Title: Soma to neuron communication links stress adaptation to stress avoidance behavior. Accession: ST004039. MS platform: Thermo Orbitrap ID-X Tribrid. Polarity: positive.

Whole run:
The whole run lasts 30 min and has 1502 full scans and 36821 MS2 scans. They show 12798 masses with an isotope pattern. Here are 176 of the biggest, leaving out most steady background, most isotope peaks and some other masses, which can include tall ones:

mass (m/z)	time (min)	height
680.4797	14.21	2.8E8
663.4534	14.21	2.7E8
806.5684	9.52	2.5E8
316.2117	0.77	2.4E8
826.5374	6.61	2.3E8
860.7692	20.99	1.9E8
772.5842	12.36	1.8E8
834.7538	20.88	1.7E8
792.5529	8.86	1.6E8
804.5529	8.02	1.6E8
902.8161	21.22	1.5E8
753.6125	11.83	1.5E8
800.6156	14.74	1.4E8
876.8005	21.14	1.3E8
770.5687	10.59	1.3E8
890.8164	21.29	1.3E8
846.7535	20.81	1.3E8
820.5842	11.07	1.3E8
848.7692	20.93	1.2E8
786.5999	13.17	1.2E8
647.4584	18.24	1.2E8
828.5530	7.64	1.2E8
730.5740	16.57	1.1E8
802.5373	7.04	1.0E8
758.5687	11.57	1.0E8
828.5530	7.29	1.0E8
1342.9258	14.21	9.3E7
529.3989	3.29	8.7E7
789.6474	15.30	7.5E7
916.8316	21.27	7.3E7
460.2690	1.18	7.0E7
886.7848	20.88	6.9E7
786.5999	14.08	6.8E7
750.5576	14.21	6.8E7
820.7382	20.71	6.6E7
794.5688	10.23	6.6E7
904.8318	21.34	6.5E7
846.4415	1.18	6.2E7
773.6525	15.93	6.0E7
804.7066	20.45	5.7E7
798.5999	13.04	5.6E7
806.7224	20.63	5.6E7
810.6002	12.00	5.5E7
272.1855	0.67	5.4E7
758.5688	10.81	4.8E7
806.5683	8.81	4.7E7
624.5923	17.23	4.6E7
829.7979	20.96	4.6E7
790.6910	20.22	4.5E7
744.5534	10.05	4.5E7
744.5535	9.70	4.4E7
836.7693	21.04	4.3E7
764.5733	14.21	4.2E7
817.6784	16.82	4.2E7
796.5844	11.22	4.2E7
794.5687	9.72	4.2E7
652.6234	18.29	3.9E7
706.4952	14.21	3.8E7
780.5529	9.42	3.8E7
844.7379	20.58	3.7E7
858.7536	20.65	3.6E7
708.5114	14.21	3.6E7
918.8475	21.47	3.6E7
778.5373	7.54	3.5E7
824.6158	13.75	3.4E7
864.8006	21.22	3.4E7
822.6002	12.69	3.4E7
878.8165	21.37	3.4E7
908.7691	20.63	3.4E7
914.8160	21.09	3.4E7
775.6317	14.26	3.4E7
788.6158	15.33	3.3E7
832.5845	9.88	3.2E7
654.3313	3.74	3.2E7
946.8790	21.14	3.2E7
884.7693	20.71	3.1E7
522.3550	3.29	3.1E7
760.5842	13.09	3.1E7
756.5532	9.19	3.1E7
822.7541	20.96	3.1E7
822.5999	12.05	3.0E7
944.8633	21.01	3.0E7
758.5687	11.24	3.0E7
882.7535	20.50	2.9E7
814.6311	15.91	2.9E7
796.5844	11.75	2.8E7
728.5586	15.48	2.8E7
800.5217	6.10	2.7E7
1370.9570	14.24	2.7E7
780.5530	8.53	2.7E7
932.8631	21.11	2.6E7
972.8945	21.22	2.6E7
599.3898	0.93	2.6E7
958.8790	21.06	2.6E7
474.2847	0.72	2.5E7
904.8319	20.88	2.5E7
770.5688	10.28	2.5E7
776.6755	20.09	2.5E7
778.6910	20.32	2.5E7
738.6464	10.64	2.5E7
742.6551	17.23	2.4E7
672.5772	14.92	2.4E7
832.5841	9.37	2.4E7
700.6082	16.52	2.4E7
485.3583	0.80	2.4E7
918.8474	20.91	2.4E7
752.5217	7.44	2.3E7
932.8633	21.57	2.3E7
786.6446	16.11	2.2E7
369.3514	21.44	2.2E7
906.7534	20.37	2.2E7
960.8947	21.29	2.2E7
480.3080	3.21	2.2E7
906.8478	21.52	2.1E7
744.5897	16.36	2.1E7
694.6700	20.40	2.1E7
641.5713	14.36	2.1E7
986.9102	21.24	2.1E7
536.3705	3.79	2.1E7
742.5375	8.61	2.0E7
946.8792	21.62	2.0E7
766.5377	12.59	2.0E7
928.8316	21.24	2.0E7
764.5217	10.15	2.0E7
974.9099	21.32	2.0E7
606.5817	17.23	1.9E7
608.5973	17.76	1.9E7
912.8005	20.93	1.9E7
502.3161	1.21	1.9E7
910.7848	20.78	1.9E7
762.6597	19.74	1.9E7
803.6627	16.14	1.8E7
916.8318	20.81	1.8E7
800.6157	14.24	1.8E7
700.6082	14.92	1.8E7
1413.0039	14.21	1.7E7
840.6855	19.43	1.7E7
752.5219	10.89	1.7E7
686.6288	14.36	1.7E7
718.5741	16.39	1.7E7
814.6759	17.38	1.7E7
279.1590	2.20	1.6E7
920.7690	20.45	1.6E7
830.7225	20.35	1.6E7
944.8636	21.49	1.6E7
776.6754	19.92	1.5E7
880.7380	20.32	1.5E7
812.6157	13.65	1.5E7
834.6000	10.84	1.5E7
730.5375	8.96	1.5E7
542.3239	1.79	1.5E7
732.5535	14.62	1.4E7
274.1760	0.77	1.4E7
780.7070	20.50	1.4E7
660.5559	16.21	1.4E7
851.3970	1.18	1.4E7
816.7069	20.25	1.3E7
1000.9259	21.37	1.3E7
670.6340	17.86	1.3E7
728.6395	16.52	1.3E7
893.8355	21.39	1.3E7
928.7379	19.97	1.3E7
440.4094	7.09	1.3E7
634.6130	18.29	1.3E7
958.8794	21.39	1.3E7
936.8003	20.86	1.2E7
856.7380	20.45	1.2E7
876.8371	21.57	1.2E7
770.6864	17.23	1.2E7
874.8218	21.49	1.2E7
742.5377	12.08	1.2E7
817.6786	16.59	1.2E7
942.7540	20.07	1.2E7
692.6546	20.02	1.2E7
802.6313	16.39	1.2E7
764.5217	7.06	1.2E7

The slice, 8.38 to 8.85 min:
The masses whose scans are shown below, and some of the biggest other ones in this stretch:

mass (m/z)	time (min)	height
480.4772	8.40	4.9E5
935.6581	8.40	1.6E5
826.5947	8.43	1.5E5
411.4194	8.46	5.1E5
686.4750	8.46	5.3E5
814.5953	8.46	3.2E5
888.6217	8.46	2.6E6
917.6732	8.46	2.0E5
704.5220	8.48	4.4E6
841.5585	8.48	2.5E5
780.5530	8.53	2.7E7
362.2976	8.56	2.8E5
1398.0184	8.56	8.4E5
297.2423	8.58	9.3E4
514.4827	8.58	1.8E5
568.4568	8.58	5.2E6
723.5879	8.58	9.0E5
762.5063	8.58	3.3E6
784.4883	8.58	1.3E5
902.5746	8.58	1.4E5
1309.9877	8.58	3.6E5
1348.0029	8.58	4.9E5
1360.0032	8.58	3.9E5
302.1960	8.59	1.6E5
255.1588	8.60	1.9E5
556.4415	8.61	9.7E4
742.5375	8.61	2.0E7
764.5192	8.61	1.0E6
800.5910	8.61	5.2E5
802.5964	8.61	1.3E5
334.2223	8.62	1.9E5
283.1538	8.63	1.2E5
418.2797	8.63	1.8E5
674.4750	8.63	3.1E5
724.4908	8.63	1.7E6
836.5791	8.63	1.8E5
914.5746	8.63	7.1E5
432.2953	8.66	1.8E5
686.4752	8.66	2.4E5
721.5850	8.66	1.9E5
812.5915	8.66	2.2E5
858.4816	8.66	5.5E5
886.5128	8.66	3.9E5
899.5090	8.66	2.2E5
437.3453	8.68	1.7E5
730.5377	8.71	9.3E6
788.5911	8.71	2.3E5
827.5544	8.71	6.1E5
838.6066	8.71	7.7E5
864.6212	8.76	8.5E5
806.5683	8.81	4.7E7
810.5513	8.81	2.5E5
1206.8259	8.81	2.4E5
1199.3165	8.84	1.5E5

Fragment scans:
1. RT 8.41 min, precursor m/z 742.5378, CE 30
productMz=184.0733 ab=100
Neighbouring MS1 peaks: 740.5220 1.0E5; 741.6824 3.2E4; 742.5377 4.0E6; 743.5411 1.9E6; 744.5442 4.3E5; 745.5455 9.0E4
C41H77NO8P+; most likely C41H76NO8P as [M+H]+. No structure assigned. Confidence 0.98. Class: Glycerophospholipids.
Peak assignments: 184.0733 C5H15NO4P+

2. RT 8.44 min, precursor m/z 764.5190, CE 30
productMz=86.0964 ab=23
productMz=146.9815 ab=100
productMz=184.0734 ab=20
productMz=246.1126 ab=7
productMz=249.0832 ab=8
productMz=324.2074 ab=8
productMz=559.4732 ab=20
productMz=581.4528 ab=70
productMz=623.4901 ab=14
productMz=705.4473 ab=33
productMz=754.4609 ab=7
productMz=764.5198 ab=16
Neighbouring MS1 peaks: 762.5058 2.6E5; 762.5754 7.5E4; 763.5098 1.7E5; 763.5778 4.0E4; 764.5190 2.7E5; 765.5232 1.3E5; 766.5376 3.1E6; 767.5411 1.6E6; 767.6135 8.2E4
Comes out with scan 1, and together they fit one molecule, C41H76NO8P, as [M+H]+ there and [M+Na]+ here. That would make the ion C41H76NNaO8P+.
Peak assignments: 86.0964 C5H12N+; 146.9815 C2H5NaO4P+; 246.1126 C14H16NO3+; 559.4732 C39H61NO+•; 764.5198 C41H76NNaO8P+ (precursor)

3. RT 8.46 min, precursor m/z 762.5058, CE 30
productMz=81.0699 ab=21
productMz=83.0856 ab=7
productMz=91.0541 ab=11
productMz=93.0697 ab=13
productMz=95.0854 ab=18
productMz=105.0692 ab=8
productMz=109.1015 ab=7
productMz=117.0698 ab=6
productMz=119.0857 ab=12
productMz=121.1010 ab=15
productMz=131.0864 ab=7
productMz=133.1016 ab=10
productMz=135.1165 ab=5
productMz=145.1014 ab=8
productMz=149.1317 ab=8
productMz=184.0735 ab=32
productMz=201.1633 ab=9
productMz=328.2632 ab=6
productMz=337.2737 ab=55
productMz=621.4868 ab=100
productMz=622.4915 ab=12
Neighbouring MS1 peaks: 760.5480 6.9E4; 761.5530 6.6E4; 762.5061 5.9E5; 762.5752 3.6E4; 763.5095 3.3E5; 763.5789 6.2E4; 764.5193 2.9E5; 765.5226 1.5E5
Composition C43H73NO8P+; not identified further. Confidence 1.00. Class: Glycerophospholipids.
Peak assignments: 81.0699 C6H9+; 83.0856 C6H11+; 91.0541 C7H7+; 93.0697 C7H9+; 95.0854 C7H11+; 105.0692 C8H9+; 109.1015 C8H13+; 117.0698 C9H9+; 119.0857 C9H11+; 121.1010 C9H13+; 133.1016 C10H13+; 135.1165 C10H15+; 145.1014 C11H13+; 149.1317 C11H17+; 184.0735 C5H15NO4P+; 201.1633 C15H21+; 328.2632 C22H34NO+; 337.2737 C21H37O3+; 621.4868 C41H65O4+ loss of C2H8NO4P

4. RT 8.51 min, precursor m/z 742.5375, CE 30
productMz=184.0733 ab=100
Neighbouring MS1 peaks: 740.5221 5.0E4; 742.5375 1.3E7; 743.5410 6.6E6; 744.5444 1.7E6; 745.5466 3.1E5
C41H77NO8P+; most likely C41H76NO8P as [M+H]+. No structure assigned. Confidence 0.98.
Peak assignments: 184.0733 C5H15NO4P+

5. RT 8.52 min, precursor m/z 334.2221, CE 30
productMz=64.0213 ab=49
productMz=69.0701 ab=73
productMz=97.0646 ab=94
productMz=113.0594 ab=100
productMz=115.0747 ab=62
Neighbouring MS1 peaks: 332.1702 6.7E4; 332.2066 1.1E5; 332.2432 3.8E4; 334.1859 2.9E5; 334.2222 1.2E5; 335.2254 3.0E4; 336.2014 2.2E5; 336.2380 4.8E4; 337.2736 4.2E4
Ion formula probably C16H32NO6+. Confidence 0.54. The spectrum may be mixed.
Peak assignments: 69.0701 C5H9+; 97.0646 C6H9O+; 113.0594 C6H9O2+; 115.0747 C6H11O2+

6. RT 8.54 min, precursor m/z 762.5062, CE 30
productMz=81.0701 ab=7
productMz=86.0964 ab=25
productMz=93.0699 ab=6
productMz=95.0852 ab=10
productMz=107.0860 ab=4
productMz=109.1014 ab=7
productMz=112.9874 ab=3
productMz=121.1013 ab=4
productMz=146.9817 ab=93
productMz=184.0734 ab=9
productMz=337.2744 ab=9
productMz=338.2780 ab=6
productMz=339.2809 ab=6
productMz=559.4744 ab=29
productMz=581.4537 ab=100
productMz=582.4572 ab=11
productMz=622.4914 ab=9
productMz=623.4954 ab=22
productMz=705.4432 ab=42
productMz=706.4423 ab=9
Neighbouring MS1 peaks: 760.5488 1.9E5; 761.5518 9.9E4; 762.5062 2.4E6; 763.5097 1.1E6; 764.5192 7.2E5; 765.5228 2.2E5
Composition C43H73NO8P+; not identified further. A better scan would help confirm this. Confidence 0.97.
Peak assignments: 81.0701 C6H9+; 86.0964 C5H12N+; 93.0699 C7H9+; 95.0852 C7H11+; 107.0860 C8H11+; 109.1014 C8H13+; 184.0734 C5H15NO4P+; 559.4744 C39H61NO+•; 706.4423 C39H65NO8P+ loss of C4H8

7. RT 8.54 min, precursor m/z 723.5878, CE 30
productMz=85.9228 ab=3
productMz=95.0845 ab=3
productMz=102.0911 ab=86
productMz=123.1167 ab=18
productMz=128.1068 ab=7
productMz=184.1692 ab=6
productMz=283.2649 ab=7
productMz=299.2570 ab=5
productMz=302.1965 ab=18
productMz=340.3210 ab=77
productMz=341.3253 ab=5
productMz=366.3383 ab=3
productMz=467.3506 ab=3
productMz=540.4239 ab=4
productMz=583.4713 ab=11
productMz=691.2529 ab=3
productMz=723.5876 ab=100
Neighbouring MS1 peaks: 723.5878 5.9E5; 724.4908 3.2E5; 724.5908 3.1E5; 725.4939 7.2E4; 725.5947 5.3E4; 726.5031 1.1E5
C42H79N2O7+; most likely C42H78N2O7 as [M+H]+. No structure assigned. Confidence 0.75.
Peak assignments: 102.0911 C5H12NO+; 123.1167 C9H15+; 128.1068 C7H14NO+; 184.1692 C11H22NO+; 299.2570 C18H35O3+; 302.1965 C15H28NO5+; 340.3210 C21H42NO2+; 540.4239 C31H58NO6+ loss of C11H21NO; 723.5876 C42H79N2O7+ (precursor)
Ranked candidates for C42H78N2O7 [M+H]+: 0.19 CCCCCCCCCCCCCCCC(=O)OCCN1C(C)(C)CC(OC(=O)CCC(=O)OC2CC(C)(C)N(CCO)C(C)(C)C2)CC1(C)C (in silico); 0.81 none of these

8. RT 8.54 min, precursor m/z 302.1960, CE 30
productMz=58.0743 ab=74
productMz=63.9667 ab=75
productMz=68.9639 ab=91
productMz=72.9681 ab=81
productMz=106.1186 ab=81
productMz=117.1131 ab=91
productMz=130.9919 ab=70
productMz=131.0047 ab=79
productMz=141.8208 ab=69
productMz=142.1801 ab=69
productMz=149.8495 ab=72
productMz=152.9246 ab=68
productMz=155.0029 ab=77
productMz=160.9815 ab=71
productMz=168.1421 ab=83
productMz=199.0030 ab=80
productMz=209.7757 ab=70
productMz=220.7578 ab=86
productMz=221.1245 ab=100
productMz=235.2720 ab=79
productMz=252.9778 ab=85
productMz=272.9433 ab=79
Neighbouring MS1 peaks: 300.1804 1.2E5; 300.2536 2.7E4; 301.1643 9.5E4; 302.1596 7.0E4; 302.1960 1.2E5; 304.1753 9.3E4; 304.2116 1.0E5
Ion formula probably C15H28NO5+. Much of the strong signal is not assigned to this ion.

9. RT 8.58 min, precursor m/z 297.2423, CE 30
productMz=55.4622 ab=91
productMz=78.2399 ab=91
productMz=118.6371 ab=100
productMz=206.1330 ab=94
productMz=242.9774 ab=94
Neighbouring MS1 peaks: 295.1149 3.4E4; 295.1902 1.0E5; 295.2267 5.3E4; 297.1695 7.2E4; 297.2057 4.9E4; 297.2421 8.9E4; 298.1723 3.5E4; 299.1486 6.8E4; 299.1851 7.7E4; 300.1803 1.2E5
Ion formula probably C18H33O3+. A better scan would help confirm this. Much of the strong signal is not assigned to this ion. The spectrum may be mixed.

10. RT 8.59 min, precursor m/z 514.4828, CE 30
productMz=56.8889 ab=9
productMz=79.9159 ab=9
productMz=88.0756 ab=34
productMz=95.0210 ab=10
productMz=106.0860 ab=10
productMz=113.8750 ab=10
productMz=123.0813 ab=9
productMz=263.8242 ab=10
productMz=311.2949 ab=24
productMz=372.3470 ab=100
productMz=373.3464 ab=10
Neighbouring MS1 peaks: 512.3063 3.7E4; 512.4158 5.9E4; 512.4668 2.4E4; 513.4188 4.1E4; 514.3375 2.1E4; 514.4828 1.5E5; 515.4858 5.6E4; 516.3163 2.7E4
Ion formula probably C31H64NO4+. Confidence 0.55.
Peak assignments: 88.0756 C4H10NO+; 106.0860 C4H12NO2+; 372.3470 C22H46NO3+ loss of C9H18O

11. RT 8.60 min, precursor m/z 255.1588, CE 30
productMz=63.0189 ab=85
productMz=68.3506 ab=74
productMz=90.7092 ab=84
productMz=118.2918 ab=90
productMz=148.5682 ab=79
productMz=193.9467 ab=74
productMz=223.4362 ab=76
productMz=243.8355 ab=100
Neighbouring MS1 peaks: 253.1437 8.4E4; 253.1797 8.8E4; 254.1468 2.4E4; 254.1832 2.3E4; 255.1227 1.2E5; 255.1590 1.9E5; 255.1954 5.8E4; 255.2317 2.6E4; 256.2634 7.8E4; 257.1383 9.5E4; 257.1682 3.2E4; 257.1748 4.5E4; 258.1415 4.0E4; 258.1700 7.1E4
Ion formula probably C14H23O4+. A better scan would help confirm this. Much of the strong signal is not assigned to this ion. The spectrum may be mixed.

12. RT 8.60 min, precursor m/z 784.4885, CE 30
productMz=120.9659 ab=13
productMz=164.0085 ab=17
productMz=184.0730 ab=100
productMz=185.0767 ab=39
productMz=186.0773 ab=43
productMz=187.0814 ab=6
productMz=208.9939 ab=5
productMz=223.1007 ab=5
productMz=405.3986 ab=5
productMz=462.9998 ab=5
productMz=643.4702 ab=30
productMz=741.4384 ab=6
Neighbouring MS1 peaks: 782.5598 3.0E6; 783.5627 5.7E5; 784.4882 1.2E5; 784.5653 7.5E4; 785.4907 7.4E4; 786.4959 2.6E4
Ion formula probably C43H72NNaO8P+. Confidence 0.68.
Peak assignments: 164.0085 C2H8NNaO4P+

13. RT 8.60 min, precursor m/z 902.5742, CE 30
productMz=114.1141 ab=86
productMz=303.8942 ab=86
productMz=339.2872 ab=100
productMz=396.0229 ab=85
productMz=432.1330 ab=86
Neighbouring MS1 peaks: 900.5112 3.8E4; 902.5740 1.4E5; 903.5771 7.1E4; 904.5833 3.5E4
Ion formula probably C47H85NO13P+. A better scan would help confirm this.

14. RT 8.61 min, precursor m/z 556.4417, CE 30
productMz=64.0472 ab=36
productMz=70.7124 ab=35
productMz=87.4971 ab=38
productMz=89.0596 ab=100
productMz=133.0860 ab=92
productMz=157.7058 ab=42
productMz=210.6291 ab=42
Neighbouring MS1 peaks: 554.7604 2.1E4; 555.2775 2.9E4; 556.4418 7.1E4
Ion formula probably C28H62NO9+. Confidence 0.68.
Peak assignments: 89.0596 C4H9O2+; 133.0860 C6H13O3+
Ranked candidates for C28H58O9 [M+NH4]+: 0.41 Octaethylene glycol monododecyl ether, CCCCCCCCCCCCOCCOCCOCCOCCOCCOCCOCCOCCO; 0.59 none of these

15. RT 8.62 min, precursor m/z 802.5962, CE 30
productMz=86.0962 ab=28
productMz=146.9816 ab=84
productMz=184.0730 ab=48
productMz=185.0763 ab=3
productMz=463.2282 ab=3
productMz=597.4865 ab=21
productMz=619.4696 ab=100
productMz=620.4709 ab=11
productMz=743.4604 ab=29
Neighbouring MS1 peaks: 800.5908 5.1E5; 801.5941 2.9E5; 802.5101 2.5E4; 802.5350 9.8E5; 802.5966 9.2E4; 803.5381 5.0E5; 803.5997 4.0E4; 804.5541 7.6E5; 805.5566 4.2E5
Tentatively the lipid PC 36:2;O (C44H84NO9P, [M+H]+). This spectrum alone may not be enough to confirm it. Confidence 0.61. The spectrum may be mixed.
Peak assignments: 86.0962 C5H12N+; 184.0730 C5H15NO4P+; 619.4696 C34H68O7P+ loss of C10H17NO2

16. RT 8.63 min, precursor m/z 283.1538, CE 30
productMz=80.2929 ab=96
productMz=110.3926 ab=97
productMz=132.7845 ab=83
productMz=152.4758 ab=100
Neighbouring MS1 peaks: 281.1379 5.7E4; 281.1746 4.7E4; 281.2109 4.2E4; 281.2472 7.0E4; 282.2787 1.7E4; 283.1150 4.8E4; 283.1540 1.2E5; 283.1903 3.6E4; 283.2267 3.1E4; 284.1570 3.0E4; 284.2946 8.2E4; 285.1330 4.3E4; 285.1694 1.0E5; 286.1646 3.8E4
Ion formula probably C15H23O5+. A better scan would help confirm this. Much of the strong signal is not assigned to this ion.

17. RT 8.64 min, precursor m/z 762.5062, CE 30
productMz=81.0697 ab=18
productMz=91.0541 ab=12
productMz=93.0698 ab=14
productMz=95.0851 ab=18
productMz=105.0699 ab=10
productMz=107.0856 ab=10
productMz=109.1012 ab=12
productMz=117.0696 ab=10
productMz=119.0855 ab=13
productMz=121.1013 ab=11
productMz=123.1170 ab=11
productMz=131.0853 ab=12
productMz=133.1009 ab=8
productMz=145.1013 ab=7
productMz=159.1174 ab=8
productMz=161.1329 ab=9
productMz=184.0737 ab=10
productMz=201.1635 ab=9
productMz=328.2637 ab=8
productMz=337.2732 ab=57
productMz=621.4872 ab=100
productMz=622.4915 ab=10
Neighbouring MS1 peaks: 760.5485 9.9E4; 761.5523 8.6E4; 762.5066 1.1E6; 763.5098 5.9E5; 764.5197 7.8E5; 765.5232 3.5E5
Composition C43H73NO8P+; not identified further. Confidence 1.00.
Peak assignments: 81.0697 C6H9+; 91.0541 C7H7+; 93.0698 C7H9+; 95.0851 C7H11+; 105.0699 C8H9+; 107.0856 C8H11+; 109.1012 C8H13+; 117.0696 C9H9+; 119.0855 C9H11+; 121.1013 C9H13+; 123.1170 C9H15+; 131.0853 C10H11+; 133.1009 C10H13+; 145.1013 C11H13+; 159.1174 C12H15+; 161.1329 C12H17+; 184.0737 C5H15NO4P+; 201.1635 C15H21+; 328.2637 C22H34NO+; 337.2732 C21H37O3+; 621.4872 C41H65O4+ loss of C2H8NO4P

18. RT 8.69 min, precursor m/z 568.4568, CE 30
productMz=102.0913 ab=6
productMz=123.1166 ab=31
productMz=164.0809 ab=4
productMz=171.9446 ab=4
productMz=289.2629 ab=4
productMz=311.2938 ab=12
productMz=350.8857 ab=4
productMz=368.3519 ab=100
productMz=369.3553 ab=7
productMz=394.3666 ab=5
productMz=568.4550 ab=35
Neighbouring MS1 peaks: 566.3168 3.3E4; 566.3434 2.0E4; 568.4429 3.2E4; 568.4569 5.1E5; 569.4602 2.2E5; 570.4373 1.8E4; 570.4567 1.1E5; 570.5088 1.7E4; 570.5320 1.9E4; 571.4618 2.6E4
C33H62NO6+; most likely C33H61NO6 as [M+H]+. No structure assigned. Confidence 0.83.
Peak assignments: 102.0913 C5H12NO+; 123.1166 C9H15+; 311.2938 C20H39O2+; 368.3519 C23H46NO2+; 394.3666 C25H48NO2+ loss of C8H14O4; 568.4550 C33H62NO6+ (precursor)
Ranked candidates for C33H61NO6 [M+H]+: 0.21 CCCCCCCCCCCCCCCCCC(=O)OCCN1C(C)(C)CC(OC(=O)CCC(=O)O)CC1(C)C (in silico); 0.79 none of these

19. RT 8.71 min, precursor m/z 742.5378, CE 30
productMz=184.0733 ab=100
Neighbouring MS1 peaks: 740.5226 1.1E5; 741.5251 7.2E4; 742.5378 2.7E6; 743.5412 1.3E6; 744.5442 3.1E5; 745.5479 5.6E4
C41H77NO8P+; most likely C41H76NO8P as [M+H]+. No structure assigned. Confidence 0.98.
Peak assignments: 184.0733 C5H15NO4P+

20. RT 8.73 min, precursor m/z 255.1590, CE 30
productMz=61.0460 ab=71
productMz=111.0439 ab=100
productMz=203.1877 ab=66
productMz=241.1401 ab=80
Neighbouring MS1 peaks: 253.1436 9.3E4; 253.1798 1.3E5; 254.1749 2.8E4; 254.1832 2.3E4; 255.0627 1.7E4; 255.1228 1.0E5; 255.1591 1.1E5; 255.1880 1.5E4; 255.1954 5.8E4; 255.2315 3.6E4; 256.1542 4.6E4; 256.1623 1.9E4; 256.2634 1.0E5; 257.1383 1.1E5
Ion formula probably C14H23O4+. A better scan would help confirm this. Much of the strong signal is not assigned to this ion. The spectrum may be mixed.

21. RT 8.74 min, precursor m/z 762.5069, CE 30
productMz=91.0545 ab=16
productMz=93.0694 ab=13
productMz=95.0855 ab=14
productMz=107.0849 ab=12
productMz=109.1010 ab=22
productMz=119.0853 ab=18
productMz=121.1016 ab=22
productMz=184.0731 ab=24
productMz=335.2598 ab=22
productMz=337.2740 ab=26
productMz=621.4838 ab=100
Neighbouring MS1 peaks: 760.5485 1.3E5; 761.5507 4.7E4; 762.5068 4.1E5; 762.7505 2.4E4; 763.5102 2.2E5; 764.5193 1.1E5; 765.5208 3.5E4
Composition C43H73NO8P+; not identified further. Confidence 1.00.
Peak assignments: 91.0545 C7H7+; 93.0694 C7H9+; 95.0855 C7H11+; 107.0849 C8H11+; 109.1010 C8H13+; 119.0853 C9H11+; 121.1016 C9H13+; 184.0731 C5H15NO4P+; 335.2598 C24H33N+•

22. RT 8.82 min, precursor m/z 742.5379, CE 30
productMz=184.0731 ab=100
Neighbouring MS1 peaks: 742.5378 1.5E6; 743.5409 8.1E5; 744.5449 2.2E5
C41H77NO8P+; most likely C41H76NO8P as [M+H]+. No structure assigned. Confidence 0.98.
Peak assignments: 184.0731 C5H15NO4P+

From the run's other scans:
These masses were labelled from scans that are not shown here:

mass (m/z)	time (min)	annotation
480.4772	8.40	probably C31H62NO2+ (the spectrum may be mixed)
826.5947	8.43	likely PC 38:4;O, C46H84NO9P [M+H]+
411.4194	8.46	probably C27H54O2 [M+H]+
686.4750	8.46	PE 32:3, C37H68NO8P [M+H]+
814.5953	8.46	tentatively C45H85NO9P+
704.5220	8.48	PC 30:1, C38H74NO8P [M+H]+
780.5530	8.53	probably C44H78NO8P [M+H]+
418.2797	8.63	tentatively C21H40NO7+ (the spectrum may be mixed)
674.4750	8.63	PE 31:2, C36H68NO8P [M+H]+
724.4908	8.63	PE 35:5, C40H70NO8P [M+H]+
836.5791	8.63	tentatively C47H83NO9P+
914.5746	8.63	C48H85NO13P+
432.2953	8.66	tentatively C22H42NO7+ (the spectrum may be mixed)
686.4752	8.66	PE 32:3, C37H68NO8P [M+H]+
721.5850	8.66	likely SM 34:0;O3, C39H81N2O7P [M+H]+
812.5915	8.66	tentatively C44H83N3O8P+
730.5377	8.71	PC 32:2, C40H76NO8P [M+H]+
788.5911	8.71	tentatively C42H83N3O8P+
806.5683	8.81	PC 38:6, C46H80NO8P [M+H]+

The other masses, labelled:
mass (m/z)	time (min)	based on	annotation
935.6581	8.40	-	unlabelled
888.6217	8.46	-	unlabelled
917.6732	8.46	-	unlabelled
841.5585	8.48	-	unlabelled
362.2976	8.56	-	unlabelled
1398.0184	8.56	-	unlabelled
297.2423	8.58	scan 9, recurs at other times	tentatively C18H33O3+ (the spectrum may be mixed) (perhaps background, or a peak's tail)
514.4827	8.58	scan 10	tentatively C31H64NO4+
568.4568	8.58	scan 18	probably C33H61NO6 [M+H]+
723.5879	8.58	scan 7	probably C42H78N2O7 [M+H]+
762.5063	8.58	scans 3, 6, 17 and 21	C43H73NO8P+
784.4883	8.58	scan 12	tentatively C43H72NNaO8P+
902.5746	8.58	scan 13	tentatively C47H85NO13P+
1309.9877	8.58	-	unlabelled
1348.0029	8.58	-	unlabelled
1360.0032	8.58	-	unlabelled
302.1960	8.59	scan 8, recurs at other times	tentatively C15H28NO5+ (the spectrum may be mixed) (perhaps background, or a peak's tail)
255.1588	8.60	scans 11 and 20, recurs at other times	tentatively C14H23O4+ (the spectrum may be mixed) (perhaps background, or a peak's tail)
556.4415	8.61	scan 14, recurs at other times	tentatively C28H62NO9+ (perhaps background, or a peak's tail)
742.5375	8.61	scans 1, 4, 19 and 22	probably C41H76NO8P [M+H]+
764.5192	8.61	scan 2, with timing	probably [M+Na]+ of the molecule that gives 742.5375 (C41H76NO8P)
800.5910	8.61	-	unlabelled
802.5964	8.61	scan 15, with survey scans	probably an isotope peak of 800.5910, and not the ion that its scan alone suggests
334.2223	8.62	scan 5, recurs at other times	tentatively C16H32NO6+ (the spectrum may be mixed) (perhaps background, or a peak's tail)
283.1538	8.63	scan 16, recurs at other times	tentatively C15H23O5+ (the spectrum may be mixed) (perhaps background, or a peak's tail)
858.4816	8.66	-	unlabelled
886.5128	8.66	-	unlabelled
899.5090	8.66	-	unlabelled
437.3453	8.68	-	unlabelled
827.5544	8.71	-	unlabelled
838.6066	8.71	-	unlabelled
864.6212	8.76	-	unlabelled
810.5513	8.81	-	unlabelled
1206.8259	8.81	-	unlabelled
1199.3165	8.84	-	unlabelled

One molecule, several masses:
- At 8.61 min, 2 masses probably come from one molecule, C41H76NO8P: 742.5375 [M+H]+ and 764.5192 [M+Na]+.